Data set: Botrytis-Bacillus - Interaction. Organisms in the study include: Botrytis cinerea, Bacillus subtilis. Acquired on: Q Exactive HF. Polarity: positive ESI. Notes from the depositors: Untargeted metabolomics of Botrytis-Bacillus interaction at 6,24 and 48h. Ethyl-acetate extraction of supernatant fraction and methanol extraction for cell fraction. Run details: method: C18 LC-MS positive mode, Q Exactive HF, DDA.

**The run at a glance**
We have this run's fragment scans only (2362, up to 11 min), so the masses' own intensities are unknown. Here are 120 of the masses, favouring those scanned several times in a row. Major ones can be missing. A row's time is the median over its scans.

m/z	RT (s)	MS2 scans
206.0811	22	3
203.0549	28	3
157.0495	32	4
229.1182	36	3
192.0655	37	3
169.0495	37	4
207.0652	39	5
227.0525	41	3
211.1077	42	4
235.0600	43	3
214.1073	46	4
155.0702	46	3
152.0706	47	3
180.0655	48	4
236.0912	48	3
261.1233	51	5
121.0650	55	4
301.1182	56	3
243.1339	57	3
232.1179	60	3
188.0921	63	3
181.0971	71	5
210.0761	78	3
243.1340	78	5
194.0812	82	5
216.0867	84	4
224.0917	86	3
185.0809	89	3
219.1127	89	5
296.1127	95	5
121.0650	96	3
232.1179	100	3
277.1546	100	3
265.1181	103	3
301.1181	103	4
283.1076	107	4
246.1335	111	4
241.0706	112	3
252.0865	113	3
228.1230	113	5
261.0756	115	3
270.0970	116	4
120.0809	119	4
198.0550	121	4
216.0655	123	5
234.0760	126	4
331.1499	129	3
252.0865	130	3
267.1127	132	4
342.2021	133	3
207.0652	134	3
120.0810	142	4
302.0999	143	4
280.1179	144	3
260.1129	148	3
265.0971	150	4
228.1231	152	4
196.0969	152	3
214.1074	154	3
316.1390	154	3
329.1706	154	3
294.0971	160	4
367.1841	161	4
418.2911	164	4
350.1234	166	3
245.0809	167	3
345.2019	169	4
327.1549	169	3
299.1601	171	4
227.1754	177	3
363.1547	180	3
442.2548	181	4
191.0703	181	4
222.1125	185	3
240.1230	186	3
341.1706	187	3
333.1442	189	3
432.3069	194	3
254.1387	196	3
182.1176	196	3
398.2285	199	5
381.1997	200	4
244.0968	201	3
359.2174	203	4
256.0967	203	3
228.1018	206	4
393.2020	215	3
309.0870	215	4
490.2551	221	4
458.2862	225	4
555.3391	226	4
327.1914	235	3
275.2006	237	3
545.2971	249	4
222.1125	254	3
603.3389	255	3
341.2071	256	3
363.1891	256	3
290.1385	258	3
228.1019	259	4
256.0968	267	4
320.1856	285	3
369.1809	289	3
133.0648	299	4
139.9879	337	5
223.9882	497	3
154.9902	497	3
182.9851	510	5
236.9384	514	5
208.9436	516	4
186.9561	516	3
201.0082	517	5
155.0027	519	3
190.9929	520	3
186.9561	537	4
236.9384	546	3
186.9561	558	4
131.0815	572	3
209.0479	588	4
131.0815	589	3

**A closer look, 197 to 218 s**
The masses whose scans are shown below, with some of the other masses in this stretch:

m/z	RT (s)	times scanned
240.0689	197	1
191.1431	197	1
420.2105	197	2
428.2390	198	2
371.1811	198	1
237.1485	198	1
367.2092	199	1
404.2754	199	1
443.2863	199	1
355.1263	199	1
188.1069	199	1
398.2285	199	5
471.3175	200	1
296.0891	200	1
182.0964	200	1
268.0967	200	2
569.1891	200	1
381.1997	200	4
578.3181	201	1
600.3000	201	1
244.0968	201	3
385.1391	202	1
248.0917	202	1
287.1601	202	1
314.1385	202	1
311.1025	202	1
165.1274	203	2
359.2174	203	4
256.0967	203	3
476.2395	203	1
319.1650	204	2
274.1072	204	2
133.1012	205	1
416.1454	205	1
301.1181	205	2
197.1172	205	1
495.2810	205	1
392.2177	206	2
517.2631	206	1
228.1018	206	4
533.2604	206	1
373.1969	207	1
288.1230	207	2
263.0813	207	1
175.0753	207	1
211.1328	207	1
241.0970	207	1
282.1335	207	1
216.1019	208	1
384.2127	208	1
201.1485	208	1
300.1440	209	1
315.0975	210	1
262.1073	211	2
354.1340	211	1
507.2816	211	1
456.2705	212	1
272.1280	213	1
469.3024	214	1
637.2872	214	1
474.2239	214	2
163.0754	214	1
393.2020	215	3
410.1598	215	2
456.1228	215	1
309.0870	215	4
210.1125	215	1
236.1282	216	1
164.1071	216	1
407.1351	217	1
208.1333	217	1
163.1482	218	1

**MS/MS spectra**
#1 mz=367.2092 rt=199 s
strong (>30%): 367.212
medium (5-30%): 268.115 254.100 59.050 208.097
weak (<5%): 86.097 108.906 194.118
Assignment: Fragments with one fitting formula: 86.097 C5H12N+, 59.050 C3H7O+. Possible markers: 86.097 (leucine or isoleucine immonium).

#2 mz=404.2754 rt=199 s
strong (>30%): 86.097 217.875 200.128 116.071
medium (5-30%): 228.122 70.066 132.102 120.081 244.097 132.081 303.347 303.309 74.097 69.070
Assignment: Fragments with one fitting formula: 132.081 C9H10N+, 120.081 C8H10N+, 116.071 C5H10NO2+, 86.097 C5H12N+, 74.097 C4H12N+, 70.066 C4H8N+, 69.070 C5H9+. Possible markers: 86.097 (leucine or isoleucine immonium).

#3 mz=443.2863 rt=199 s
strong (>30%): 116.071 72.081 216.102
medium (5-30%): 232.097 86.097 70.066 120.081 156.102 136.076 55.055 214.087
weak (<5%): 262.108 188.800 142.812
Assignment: Formula candidates: C21H39N4O6+, score 0.69. Top candidate: [M+H]+ of C21H38N4O6. Under C21H39N4O6+: fragments: 232.097 C13H14NO3+, 216.102 C13H14NO2+, 214.087 C13H12NO2+, 156.102 C8H14NO2+, 136.076 C8H10NO+, 120.081 C8H10N+, 116.071 C5H10NO2+, 86.097 C5H12N+, 72.081 C4H10N+, 70.066 C4H8N+, 55.055 C4H7+.

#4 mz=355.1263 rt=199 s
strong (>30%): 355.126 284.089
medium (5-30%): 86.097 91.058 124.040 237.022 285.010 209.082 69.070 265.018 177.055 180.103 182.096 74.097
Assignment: Composition C17H20N2NaO5+; not identified further. Another ion of the same compound would help confirm this. Confidence 0.94.
Peak assignments: 69.070 C5H9+; 74.097 C4H12N+; 86.097 C5H12N+; 124.040 C6H6NO2+; 177.055 C10H9O3+; 180.103 C10H14NO2+; 182.096 C13H12N+; 209.082 C11H13O4+; 284.089 C14H15NNaO4+ loss of C3H5NO; 355.126 precursor

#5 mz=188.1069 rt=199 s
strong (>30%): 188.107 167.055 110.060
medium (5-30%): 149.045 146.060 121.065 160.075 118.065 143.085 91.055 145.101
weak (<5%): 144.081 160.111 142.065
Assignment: Composition C12H14NO+; not identified further. This scan alone may not settle the call.

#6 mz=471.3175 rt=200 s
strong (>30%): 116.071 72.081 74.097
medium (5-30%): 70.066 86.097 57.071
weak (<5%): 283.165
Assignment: Formula candidates: C23H43N4O6+, score 0.60. Top candidate: [M+H]+ of C23H42N4O6. Under C23H43N4O6+: assigned product ions: 116.071 C5H10NO2+, 86.097 C5H12N+, 74.097 C4H12N+, 72.081 C4H10N+, 70.066 C4H8N+, 57.071 C4H9+.

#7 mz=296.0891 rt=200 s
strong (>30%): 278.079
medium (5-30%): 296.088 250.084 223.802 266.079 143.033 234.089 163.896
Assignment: Best ion formula, uncertain: C15H15NNaO4+. Confidence 0.62.
Peak assignments: 143.033 C6H7O4+; 234.089 C14H13NNaO+ loss of CH2O3; 250.084 C14H13NNaO2+ loss of CH2O2; 266.079 C14H13NNaO3+ loss of CH2O; 278.079 C15H13NNaO3+ loss of H2O; 296.088 precursor

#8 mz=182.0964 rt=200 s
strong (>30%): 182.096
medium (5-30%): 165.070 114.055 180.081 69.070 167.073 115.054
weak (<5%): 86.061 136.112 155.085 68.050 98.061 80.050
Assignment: Likely formula C13H11N ([M+H]+, ion C13H12N+).

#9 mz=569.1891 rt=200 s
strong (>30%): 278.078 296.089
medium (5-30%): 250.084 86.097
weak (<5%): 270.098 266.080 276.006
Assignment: Best ion formula, uncertain: C30H30N2NaO8+. Confidence 0.75.
Peak assignments: 86.097 C5H12N+; 250.084 C14H13NNaO2+; 270.098 C12H16NO6+; 278.078 C14H14O6+•

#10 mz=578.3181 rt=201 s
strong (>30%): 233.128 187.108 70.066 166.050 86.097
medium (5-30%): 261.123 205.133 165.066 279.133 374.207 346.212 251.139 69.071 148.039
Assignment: Best ion formula, uncertain: C28H44N5O8+. Confidence 0.51.
Peak assignments: 69.071 C5H9+; 70.066 C4H8N+; 86.097 C5H12N+; 148.039 C8H6NO2+; 165.066 C8H9N2O2+; 166.050 C8H8NO3+; 187.108 C8H15N2O3+; 205.133 C12H17N2O+; 233.128 C13H17N2O2+; 251.139 C13H19N2O3+; 261.123 C14H17N2O3+; 346.212 C19H28N3O3+

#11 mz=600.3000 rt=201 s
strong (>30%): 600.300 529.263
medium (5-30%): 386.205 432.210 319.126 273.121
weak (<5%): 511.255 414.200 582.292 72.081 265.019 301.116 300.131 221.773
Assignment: Best ion formula, uncertain: C28H43N5NaO8+. Confidence 0.51.
Peak assignments: 72.081 C4H10N+; 265.019 C7H6N4NaO6+; 300.131 C11H18N5O5+; 301.116 C14H18N2NaO4+; 386.205 C16H28N5O6+; 582.292 C28H41N5NaO7+ loss of H2O; 600.300 precursor

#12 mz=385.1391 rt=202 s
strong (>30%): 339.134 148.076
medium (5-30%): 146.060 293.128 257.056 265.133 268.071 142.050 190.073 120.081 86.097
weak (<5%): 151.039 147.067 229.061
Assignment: Best ion formula, uncertain: C20H21N2O6+. Confidence 0.65.
Peak assignments: 86.097 C5H12N+; 120.081 C8H10N+; 142.050 C6H8NO3+; 146.060 C9H8NO+; 148.076 C9H10NO+; 151.039 C8H7O3+; 257.056 C13H9N2O4+; 265.133 C17H17N2O+; 339.134 C19H19N2O4+ loss of CH2O2
Possible structures for C20H20N2O6 [M+H]+ (probability): O=C(NC(Cc1ccccc1)C(=O)O)C(=O)NC(Cc1ccccc1)C(=O)O (0.10); O=C(O)C(Cc1ccc(O)cc1)NC(Cc1c[nH]c2ccc(O)cc12)C(=O)O (0.10); something else (0.80)

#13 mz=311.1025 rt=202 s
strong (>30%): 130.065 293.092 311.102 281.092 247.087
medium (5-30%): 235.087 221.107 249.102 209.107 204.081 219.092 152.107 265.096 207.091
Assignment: Likely formula C17H14N2O4 ([M+H]+, ion C17H15N2O4+). Confidence 0.74.
Peak assignments: 130.065 C9H8N+; 204.081 C15H10N+; 209.107 C14H13N2+; 219.092 C15H11N2+ loss of C2H4O4; 235.087 C15H11N2O+ loss of C2H4O3; 247.087 C16H11N2O+ loss of CH2O2 + H2O; 293.092 C17H13N2O3+ loss of H2O; 311.102 precursor

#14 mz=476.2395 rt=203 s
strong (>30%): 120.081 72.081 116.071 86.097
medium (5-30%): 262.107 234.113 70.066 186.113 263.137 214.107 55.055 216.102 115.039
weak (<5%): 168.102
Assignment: Likely formula C24H33N3O7 ([M+H]+, ion C24H34N3O7+). Confidence 0.95. Class: Carboxylic acids and derivatives.
Peak assignments: 55.055 C4H7+; 70.066 C4H8N+; 72.081 C4H10N+; 86.097 C5H12N+; 115.039 C5H7O3+; 116.071 C5H10NO2+; 120.081 C8H10N+; 186.113 C9H16NO3+; 214.107 C10H16NO4+; 216.102 C13H14NO2+; 234.113 C13H16NO3+
Possible structures for C24H33N3O7 [M+H]+ (probability): CCC(C)C(NC(=O)CCC(=O)O)C(=O)NC(Cc1ccccc1)C(=O)N1CCCC1C(=O)O (in silico) (0.17); something else (0.83)

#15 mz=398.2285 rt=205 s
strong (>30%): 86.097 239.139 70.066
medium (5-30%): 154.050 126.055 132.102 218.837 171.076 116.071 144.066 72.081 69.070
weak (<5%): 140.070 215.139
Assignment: Likely formula C19H31N3O6 ([M+H]+, ion C19H32N3O6+). Confidence 0.95. Class: Carboxylic acids and derivatives.
Peak assignments: 69.070 C5H9+; 70.066 C4H8N+; 72.081 C4H10N+; 86.097 C5H12N+; 116.071 C5H10NO2+; 126.055 C6H8NO2+; 132.102 C6H14NO2+; 144.066 C6H10NO3+; 154.050 C7H8NO3+; 171.076 C7H11N2O3+; 239.139 C12H19N2O3+
Possible structures for C19H31N3O6 [M+H]+ (probability): CCC(C)C(NC(=O)C1OC1C(=O)NCC(C)C)C(=O)N1CCCC1C(=O)O (0.09); CCCNC(=O)C1OC1C(=O)NC(C(=O)N1CCCC1C(=O)OC)C(C)CC (0.03); something else (0.88)

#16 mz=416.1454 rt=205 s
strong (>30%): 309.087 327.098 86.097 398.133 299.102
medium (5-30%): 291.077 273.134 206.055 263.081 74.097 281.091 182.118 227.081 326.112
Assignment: Fragments with one fitting formula: 86.097 C5H12N+, 74.097 C4H12N+. Possible markers: 86.097 (leucine or isoleucine immonium). Formula candidates: C16H28NNaO8P+, score 0.10.

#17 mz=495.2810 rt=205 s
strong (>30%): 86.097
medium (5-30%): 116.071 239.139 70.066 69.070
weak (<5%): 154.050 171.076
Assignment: Best ion formula, uncertain: C24H39N4O7+. Confidence 0.77.
Peak assignments: 69.070 C5H9+; 70.066 C4H8N+; 86.097 C5H12N+; 116.071 C5H10NO2+; 239.139 C12H19N2O3+

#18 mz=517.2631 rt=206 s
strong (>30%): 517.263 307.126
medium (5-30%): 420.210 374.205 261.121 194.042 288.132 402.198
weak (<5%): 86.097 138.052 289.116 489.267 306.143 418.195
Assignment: Likely formula C24H38N4O7 ([M+Na]+, ion C24H38N4NaO7+). Confidence 0.95.
Peak assignments: 86.097 C5H12N+; 138.052 C5H9NNaO2+; 288.132 C13H19N3NaO3+; 306.143 C13H21N3NaO4+; 307.126 C10H19N4O7+; 374.205 C18H29N3NaO4+; 418.195 C19H29N3NaO6+ loss of C5H9NO; 420.210 C19H31N3NaO6+ loss of C5H7NO; 517.263 precursor

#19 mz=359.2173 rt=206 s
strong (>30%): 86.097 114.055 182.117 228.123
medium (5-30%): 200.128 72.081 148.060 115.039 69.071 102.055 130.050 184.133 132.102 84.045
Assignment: Likely formula C17H30N2O6 ([M+H]+, ion C17H31N2O6+). Confidence 0.94.
Peak assignments: 69.071 C5H9+; 72.081 C4H10N+; 84.045 C4H6NO+; 86.097 C5H12N+; 102.055 C4H8NO2+; 114.055 C5H8NO2+; 115.039 C5H7O3+; 130.050 C5H8NO3+; 132.102 C6H14NO2+; 148.060 C5H10NO4+; 182.117 C10H16NO2+; 184.133 C10H18NO2+; 200.128 C10H18NO3+; 228.123 C11H18NO4+
Possible structures for C17H30N2O6 [M+H]+ (probability): CCC(C)C(NC(=O)C(NC(=O)CCCC(=O)O)C(C)CC)C(=O)O (in silico) (0.12); something else (0.88)

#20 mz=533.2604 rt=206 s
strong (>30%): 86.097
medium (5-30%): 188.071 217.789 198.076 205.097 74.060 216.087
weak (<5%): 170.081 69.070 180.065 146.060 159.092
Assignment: Fragments with one fitting formula: 86.097 C5H12N+, 74.060 C3H8NO+. Possible markers: 86.097 (leucine or isoleucine immonium). Formula candidates: C26H37N4O8+, score 0.10.

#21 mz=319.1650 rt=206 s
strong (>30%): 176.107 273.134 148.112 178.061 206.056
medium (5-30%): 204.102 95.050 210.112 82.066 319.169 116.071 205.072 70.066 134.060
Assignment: Fragments with one fitting formula: 148.112 C10H14N+, 134.060 C8H8NO+, 116.071 C5H10NO2+, 95.050 C6H7O+, 82.066 C5H8N+, 70.066 C4H8N+.

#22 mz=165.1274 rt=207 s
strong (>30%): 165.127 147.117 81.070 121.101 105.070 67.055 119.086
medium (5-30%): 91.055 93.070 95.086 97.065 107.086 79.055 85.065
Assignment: Composition C11H17O+; not identified further. Confidence 1.00.
Peak assignments: 67.055 C5H7+ loss of C6H10O; 79.055 C6H7+ loss of C5H10O; 81.070 C6H9+ loss of C5H8O; 85.065 C5H9O+ loss of C6H8; 91.055 C7H7+ loss of C4H10O; 93.070 C7H9+ loss of C4H8O; 95.086 C7H11+ loss of C4H6O; 97.065 C6H9O+ loss of C5H8; 105.070 C8H9+ loss of C3H8O; 107.086 C8H11+ loss of C3H6O; 119.086 C9H11+ loss of C2H6O; 121.101 C9H13+ loss of C2H4O; 147.117 C11H15+ loss of H2O; 165.127 precursor

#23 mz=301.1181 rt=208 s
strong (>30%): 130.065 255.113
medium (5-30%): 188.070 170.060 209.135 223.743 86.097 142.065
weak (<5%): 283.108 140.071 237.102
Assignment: Likely formula C16H16N2O4 ([M+H]+, ion C16H17N2O4+). Confidence 0.97.
Peak assignments: 130.065 C9H8N+; 140.071 C7H10NO2+; 142.065 C10H8N+; 170.060 C11H8NO+; 188.070 C11H10NO2+; 255.113 C15H15N2O2+ loss of CH2O2; 283.108 C16H15N2O3+ loss of H2O

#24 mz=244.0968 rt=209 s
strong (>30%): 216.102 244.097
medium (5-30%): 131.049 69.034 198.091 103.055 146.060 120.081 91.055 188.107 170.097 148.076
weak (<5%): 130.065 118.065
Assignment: Composition C14H14NO3+; not identified further. Confidence 1.00.
Peak assignments: 69.034 C4H5O+; 91.055 C7H7+; 103.055 C8H7+; 120.081 C8H10N+; 131.049 C9H7O+; 146.060 C9H8NO+ loss of C5H6O2; 148.076 C9H10NO+ loss of C5H4O2; 170.097 C12H12N+ loss of C2H2O3; 188.107 C12H14NO+ loss of C2O2; 198.091 C13H12NO+ loss of CH2O2; 216.102 C13H14NO2+ loss of CO; 244.097 precursor

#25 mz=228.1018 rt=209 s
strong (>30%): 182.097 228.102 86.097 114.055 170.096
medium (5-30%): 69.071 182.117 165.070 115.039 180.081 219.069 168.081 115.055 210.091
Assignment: Composition C14H14NO2+; not identified further. Confidence 1.00.
Peak assignments: 69.071 C5H9+; 114.055 C5H8NO2+; 115.055 C9H7+; 165.070 C13H9+ loss of CH5NO2; 168.081 C12H10N+ loss of C2H4O2; 170.096 C12H12N+ loss of C2H2O2; 180.081 C13H10N+ loss of CH4O2; 182.097 C13H12N+ loss of CH2O2; 210.091 C14H12NO+ loss of H2O; 228.102 precursor

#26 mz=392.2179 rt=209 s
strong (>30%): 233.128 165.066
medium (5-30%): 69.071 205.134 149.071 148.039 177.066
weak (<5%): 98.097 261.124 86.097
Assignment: Best ion formula, uncertain: C20H30N3O5+. Confidence 0.77.
Peak assignments: 69.071 C5H9+; 98.097 C6H12N+; 148.039 C8H6NO2+; 149.071 C8H9N2O+; 165.066 C8H9N2O2+; 177.066 C9H9N2O2+; 205.134 C12H17N2O+; 233.128 C13H17N2O2+

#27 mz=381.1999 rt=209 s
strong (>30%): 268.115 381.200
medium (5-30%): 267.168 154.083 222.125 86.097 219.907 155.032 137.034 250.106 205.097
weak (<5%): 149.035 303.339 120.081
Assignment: Elutes with scan 19, and together they fit one molecule, C17H30N2O6, as [M+H]+ there and [M+Na]+ here. The ion is then C17H30N2NaO6+.
Peak assignments: 86.097 C5H12N+; 137.034 C6H5N2O2+; 149.035 C7H5N2O2+; 154.083 C6H13NNaO2+; 155.032 C5H8NaO4+; 250.106 C11H17NNaO4+; 268.115 C11H19NNaO5+; 381.200 precursor
Possible structures for C17H30N2O6 [M+Na]+ (probability): CC(C)CC(NC(=O)C(CC(C)C)NC(=O)CCCC(=O)O)C(=O)O (in silico) (0.14); CCC(C)C(NC(=O)C(CC(C)C)NC(=O)CCCC(=O)O)C(=O)O (in silico) (0.03); something else (0.83)

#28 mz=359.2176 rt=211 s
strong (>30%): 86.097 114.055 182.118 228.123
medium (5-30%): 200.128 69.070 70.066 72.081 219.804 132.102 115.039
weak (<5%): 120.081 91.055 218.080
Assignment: Likely formula C17H30N2O6 ([M+H]+, ion C17H31N2O6+). Confidence 0.98. Class: Carboxylic acids and derivatives.
Peak assignments: 69.070 C5H9+; 70.066 C4H8N+; 72.081 C4H10N+; 86.097 C5H12N+; 114.055 C5H8NO2+; 115.039 C5H7O3+; 120.081 C8H10N+; 132.102 C6H14NO2+; 182.118 C10H16NO2+; 200.128 C10H18NO3+; 228.123 C11H18NO4+
Possible structures for C17H30N2O6 [M+H]+ (probability): CCC(C)C(NC(=O)CCCC(=O)NC(C(=O)O)C(C)CC)C(=O)O (in silico) (0.13); CCC(C)C(NC(=O)C(NC(=O)CCCC(=O)O)C(C)CC)C(=O)O (in silico) (0.07); something else (0.80)

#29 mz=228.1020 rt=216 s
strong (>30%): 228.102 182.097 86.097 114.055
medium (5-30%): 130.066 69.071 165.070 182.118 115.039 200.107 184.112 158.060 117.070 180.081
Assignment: Composition C14H14NO2+; not identified further. Confidence 1.00.
Peak assignments: 69.071 C5H9+; 114.055 C5H8NO2+; 117.070 C9H9+; 130.066 C9H8N+ loss of C5H6O2; 158.060 C10H8NO+ loss of C4H6O; 165.070 C13H9+ loss of CH5NO2; 180.081 C13H10N+ loss of CH4O2; 182.097 C13H12N+ loss of CH2O2; 184.112 C13H14N+ loss of CO2; 200.107 C13H14NO+ loss of CO; 228.102 precursor

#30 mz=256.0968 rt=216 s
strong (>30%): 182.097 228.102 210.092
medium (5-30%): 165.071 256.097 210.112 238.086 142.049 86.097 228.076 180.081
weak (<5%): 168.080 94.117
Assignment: Likely formula C15H13NO3 ([M+H]+, ion C15H14NO3+). Confidence 0.79.
Peak assignments: 142.049 C6H8NO3+; 165.071 C13H9+ loss of C2H5NO3; 180.081 C13H10N+ loss of C2H4O3; 182.097 C13H12N+ loss of C2H2O3; 210.092 C14H12NO+ loss of CH2O2; 228.102 C14H14NO2+ loss of CO; 256.097 precursor
Possible structures for C15H13NO3 [M+H]+ (probability): O=Cc1ccc2n1C(Cc1ccccc1)C(=O)OC2 (0.31); something else (0.69)

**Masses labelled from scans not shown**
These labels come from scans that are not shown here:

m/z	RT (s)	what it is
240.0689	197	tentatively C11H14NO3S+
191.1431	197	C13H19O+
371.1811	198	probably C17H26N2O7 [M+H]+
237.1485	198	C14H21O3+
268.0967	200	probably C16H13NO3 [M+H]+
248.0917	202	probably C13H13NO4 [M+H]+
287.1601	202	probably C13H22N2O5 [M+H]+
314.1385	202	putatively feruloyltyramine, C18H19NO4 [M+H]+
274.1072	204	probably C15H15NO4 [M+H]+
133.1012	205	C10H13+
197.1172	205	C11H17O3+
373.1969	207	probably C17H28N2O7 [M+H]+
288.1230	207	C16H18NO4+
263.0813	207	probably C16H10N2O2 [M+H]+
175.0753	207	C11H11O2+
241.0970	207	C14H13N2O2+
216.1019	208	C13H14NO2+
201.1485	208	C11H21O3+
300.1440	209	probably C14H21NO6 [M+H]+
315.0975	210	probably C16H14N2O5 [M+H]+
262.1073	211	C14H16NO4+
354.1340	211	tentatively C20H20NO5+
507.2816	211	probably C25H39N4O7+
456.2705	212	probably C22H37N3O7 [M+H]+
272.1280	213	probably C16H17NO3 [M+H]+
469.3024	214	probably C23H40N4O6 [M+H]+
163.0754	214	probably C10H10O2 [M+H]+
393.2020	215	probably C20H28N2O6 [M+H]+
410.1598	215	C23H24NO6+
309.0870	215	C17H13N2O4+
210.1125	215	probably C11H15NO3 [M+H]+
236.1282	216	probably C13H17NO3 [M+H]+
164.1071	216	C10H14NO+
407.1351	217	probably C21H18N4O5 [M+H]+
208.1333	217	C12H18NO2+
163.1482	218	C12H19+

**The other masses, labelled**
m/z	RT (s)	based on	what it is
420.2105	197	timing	probably [M+Na]+ of the molecule that gives 398.2285 (C19H31N3O6)
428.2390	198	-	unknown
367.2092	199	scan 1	unknown
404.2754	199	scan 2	unknown
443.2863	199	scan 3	unknown
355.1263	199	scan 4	probably C17H20N2NaO5+
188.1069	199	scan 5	probably C12H14NO+
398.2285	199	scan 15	probably C19H31N3O6 [M+H]+
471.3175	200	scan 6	unknown
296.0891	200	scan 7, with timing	probably [M+Na]+ of the molecule that gives 274.1072 (C15H15NO4)
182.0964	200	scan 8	probably C13H11N [M+H]+
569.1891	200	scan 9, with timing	probably [2M+Na]+ of the molecule that gives 274.1072 (C15H15NO4)
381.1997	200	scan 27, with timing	probably [M+Na]+ of the molecule that gives 359.2174 (C17H30N2O6)
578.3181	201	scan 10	tentatively C28H44N5O8+
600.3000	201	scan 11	tentatively C28H43N5NaO8+
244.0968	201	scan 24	C14H14NO3+
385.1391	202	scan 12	tentatively C20H21N2O6+
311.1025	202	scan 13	probably C17H14N2O4 [M+H]+
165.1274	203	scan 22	C11H17O+
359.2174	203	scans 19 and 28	probably C17H30N2O6 [M+H]+
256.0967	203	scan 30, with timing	probably [M+H-H2O]+ of the molecule that gives 274.1072 (C15H15NO4)
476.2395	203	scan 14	probably C24H33N3O7 [M+H]+
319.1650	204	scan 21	unknown
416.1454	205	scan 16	unknown
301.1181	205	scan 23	probably C16H16N2O4 [M+H]+
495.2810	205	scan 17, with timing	probably [M+H]+ of the molecule that gives 517.2631 (C24H38N4O7)
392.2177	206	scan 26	tentatively C20H30N3O5+
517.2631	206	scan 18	probably C24H38N4O7 [M+Na]+
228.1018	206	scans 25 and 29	C14H14NO2+
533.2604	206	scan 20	unknown
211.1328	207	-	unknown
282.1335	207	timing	probably [M+H-H2O]+ of the molecule that gives 300.1440 (C14H21NO6)
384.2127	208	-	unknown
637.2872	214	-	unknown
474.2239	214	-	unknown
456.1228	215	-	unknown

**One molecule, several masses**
- At 199 s, 2 masses probably come from one molecule, C19H31N3O6: 398.2285 [M+H]+ and 420.2105 [M+Na]+.
- At 203 s, 2 masses probably come from one molecule, C17H30N2O6: 359.2174 [M+H]+ and 381.1997 [M+Na]+.
- At 204 s, 4 masses probably come from one molecule, C15H15NO4: 274.1072 [M+H]+, 296.0891 [M+Na]+, 256.0967 [M+H-H2O]+ and 569.1891 [2M+Na]+.
- At 206 s, 2 masses probably come from one molecule, C24H38N4O7: 517.2631 [M+Na]+ and 495.2810 [M+H]+.
- At 209 s, 2 masses probably come from one molecule, C14H21NO6: 300.1440 [M+H]+ and 282.1335 [M+H-H2O]+.